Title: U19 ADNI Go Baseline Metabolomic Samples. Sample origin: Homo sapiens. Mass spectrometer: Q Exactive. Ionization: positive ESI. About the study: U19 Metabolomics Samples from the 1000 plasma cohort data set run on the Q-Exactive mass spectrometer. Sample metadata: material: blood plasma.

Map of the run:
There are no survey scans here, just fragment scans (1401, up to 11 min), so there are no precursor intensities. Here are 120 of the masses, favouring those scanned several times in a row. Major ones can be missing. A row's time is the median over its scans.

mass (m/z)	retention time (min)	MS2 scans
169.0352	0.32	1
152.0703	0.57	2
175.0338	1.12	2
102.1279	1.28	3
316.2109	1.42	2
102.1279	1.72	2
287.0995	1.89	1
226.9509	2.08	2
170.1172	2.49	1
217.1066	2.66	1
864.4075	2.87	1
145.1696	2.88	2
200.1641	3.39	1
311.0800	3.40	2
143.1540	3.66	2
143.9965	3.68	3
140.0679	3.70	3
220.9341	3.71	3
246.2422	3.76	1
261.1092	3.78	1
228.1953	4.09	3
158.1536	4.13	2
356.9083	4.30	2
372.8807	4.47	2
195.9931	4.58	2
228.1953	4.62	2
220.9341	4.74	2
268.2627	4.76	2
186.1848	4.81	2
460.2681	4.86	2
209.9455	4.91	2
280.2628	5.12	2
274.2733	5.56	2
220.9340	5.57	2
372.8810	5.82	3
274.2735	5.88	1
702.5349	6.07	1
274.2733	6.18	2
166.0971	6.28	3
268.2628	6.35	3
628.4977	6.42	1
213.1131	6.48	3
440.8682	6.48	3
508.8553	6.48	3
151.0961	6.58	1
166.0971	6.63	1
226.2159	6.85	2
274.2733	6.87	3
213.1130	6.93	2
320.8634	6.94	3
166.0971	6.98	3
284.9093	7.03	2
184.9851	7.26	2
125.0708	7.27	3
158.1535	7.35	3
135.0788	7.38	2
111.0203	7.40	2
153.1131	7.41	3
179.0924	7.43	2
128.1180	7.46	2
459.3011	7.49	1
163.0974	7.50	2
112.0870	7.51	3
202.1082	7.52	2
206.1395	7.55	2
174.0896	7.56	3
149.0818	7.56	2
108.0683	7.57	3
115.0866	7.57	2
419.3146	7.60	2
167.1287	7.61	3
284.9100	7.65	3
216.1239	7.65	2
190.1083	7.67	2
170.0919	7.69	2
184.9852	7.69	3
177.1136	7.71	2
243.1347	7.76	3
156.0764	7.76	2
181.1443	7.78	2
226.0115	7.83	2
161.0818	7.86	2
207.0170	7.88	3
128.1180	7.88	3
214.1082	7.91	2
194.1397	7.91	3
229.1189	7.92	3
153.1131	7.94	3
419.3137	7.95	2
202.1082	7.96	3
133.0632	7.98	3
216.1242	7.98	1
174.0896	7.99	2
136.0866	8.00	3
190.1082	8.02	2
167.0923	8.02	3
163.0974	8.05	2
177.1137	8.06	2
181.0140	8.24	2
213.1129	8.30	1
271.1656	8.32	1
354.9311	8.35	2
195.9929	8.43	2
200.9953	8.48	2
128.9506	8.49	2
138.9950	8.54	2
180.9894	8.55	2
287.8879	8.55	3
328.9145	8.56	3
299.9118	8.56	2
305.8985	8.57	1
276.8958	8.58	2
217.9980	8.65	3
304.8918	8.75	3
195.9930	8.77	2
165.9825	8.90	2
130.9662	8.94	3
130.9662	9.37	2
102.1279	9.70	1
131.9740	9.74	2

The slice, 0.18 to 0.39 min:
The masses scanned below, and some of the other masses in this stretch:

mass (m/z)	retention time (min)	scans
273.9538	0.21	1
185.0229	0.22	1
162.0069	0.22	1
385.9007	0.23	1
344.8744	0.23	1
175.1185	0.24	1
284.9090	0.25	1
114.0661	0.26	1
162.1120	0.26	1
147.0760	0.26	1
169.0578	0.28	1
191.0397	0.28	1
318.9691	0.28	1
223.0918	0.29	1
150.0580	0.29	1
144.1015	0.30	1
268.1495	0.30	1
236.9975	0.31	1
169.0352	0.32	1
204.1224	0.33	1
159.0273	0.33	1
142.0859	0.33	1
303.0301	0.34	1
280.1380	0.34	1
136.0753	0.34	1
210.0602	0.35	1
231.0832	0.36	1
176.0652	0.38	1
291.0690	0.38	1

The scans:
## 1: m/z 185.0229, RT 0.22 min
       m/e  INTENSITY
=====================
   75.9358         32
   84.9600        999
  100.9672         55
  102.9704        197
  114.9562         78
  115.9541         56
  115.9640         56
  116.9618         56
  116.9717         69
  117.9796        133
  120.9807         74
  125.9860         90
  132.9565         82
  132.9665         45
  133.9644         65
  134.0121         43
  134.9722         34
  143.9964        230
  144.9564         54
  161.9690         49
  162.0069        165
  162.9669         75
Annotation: Probably not a sample metabolite as such: calcium adduct ion, CaC5H9N2O3+.

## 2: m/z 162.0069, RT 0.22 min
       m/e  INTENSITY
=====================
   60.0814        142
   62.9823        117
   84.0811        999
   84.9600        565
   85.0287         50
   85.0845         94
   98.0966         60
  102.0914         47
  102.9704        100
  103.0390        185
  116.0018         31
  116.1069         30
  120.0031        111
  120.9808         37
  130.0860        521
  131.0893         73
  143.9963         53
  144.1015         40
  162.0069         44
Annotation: Likely inorganic or metal-containing ion. This scan alone may not settle the call.

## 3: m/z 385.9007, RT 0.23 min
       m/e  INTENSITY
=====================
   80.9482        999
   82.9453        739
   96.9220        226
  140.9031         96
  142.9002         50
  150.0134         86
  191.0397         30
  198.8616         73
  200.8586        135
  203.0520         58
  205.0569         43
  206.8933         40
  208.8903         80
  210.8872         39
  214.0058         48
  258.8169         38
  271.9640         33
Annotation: Likely inorganic or metal-containing ion.

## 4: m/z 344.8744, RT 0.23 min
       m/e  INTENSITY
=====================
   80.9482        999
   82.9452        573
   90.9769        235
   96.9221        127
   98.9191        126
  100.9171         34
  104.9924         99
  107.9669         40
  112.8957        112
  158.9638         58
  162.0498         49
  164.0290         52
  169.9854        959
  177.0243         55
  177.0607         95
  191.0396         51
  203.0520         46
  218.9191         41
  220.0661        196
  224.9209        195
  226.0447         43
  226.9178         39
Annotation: Likely inorganic or metal-containing ion. This scan alone may not settle the call.

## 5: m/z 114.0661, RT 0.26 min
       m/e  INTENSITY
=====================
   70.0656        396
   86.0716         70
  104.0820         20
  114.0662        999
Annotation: The ion is C4H8N3O+.

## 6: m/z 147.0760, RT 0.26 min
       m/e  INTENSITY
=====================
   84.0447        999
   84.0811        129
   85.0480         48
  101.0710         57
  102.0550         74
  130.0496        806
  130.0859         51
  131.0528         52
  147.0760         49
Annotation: [M+H]+, C5H10N2O3, NC(CCC(=N)O)C(=O)O, Glutamine [level 2].
Assigned peaks: 84.0447: C4H6NO+; 101.0710: C4H9N2O+; 102.0550: C4H8NO2+; 130.0496: C5H8NO3+; 147.0760: C5H11N2O3+ precursor

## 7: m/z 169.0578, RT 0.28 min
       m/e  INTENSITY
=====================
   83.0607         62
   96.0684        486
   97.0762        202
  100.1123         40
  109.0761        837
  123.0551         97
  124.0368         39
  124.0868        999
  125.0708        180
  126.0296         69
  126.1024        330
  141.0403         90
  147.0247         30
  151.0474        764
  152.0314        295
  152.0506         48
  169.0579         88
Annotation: Elutes with scan 6, and together they fit one molecule, C5H10N2O3, as [M+H]+ there and [M+Na]+ here. That would make the ion C5H10N2NaO3+.

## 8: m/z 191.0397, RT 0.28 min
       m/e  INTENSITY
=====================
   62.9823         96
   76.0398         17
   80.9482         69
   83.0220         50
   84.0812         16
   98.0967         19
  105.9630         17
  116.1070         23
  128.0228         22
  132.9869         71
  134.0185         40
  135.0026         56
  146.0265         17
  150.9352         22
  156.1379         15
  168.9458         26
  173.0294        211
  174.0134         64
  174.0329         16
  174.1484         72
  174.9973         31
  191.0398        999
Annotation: Elutes with scan 6, and the two masses fit one molecule, C5H10N2O3, as [M+H]+ there and [M+2Na-H]+ here. From this scan alone: Neutral losses: NH3 to 174.0134, H2O to 173.0294.

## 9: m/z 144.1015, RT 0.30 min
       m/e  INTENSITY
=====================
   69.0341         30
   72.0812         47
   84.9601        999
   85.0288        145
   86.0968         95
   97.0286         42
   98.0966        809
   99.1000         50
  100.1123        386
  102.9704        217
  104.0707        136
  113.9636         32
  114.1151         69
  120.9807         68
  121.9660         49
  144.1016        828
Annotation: The ion is C7H14NO2+. Likely class: Carboxylic acids and derivatives.
Assigned peaks: 72.0812: C4H10N+; 85.0288: C4H5O2+; 86.0968: C5H12N+; 98.0966: C6H12N+; 100.1123: C6H14N+; 104.0707: C4H10NO2+; 144.1016: C7H14NO2+ precursor

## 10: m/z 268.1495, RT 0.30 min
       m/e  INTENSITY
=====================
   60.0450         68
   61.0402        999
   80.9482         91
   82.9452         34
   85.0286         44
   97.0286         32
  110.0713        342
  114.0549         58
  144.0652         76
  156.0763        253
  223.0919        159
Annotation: Neutral losses: C2H7N to 223.0919. By mass alone: 110.0713 C5H8N3+.

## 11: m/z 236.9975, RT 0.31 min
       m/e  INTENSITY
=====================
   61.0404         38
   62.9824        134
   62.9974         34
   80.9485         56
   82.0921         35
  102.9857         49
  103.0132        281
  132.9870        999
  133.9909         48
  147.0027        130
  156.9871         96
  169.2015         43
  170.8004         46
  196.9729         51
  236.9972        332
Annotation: Likely inorganic or metal-containing ion. This scan alone may not settle the call.

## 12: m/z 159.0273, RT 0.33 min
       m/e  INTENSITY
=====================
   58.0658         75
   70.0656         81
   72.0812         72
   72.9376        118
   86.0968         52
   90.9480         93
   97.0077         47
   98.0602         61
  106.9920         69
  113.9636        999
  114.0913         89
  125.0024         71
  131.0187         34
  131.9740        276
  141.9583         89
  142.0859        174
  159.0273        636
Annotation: Likely inorganic or metal-containing ion. This scan alone may not settle the call.

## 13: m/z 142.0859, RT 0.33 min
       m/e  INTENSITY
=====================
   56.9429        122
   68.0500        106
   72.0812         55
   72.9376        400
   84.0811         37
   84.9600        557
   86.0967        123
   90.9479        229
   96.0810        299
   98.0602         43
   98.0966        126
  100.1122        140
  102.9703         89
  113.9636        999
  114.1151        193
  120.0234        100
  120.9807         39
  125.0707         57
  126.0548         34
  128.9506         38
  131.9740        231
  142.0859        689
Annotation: C7H12NO2+; most likely C7H11NO2 as [M+H]+. No structure assigned. Much of the strong signal is not assigned to this ion.

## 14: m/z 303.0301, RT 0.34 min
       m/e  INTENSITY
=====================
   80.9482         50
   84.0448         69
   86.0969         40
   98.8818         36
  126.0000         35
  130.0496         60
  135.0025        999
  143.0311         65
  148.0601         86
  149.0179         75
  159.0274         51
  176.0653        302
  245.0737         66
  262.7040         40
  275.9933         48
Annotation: No confident match or formula.

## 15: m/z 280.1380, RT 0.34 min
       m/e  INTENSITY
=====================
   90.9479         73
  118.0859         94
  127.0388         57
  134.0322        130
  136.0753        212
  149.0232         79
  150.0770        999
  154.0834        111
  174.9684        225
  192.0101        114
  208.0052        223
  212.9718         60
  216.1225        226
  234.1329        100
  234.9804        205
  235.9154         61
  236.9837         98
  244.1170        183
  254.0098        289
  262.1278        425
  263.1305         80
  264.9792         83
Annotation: The ion is C11H22NO7+. This ion alone may not settle the call.

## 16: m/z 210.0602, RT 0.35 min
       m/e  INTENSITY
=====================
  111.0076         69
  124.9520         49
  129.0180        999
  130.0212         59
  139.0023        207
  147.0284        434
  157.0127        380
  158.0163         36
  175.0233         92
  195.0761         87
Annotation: Neutral formula C6H8O7 ([M+NH4]+); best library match Citric acid, SMILES O=C(O)CC(O)(CC(=O)O)C(=O)O.
Assigned peaks: 111.0076: C5H3O3+; 129.0180: C5H5O4+; 147.0284: C5H7O5+; 157.0127: C6H5O5+; 175.0233: C6H7O6+

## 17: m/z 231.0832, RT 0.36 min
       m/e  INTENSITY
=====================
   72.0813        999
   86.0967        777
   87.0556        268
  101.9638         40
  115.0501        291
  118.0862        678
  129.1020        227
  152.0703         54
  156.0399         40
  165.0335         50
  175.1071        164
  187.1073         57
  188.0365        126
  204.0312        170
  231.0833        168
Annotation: By mass alone: 152.0703 C8H10NO2+, 115.0501 C4H7N2O2+.

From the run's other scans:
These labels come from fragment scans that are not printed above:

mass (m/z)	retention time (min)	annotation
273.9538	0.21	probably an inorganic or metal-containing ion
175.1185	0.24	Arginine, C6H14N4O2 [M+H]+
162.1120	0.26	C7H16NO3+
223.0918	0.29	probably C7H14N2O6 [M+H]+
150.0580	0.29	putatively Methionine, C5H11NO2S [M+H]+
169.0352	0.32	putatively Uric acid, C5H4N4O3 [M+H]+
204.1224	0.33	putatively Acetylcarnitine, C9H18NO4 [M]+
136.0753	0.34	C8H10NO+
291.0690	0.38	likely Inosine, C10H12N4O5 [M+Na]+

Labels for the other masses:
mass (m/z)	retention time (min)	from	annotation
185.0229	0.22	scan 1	probably a calcium adduct ion
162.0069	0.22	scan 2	probably an inorganic or metal-containing ion
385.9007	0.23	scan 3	probably an inorganic or metal-containing ion
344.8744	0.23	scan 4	probably an inorganic or metal-containing ion
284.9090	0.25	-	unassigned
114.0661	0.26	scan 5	probably C4H8N3O+
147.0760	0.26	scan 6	putatively Glutamine, C5H10N2O3 [M+H]+
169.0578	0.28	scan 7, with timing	probably [M+Na]+ of the molecule that gives 147.0760 (putatively Glutamine)
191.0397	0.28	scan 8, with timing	probably [M+2Na-H]+ of the molecule that gives 147.0760 (putatively Glutamine)
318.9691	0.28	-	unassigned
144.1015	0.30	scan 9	C7H14NO2+
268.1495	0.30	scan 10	unassigned
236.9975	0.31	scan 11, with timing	probably [M+2Na-H]+ of the molecule that gives 210.0602 (putatively Citric acid)
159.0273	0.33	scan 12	probably an inorganic or metal-containing ion
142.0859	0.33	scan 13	probably C7H11NO2 [M+H]+ (the spectrum may be mixed)
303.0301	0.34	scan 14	unassigned
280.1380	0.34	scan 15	probably C11H22NO7+
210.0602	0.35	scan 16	putatively Citric acid, C6H8O7 [M+NH4]+
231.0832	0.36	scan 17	unassigned
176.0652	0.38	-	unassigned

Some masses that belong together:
- At 0.26 min, 3 masses probably come from one molecule, putatively Glutamine (C5H10N2O3): 147.0760 [M+H]+, 169.0578 [M+Na]+ and 191.0397 [M+2Na-H]+.
- At 0.35 min, 2 masses probably come from one molecule, putatively Citric acid (C6H8O7): 210.0602 [M+NH4]+ and 236.9975 [M+2Na-H]+.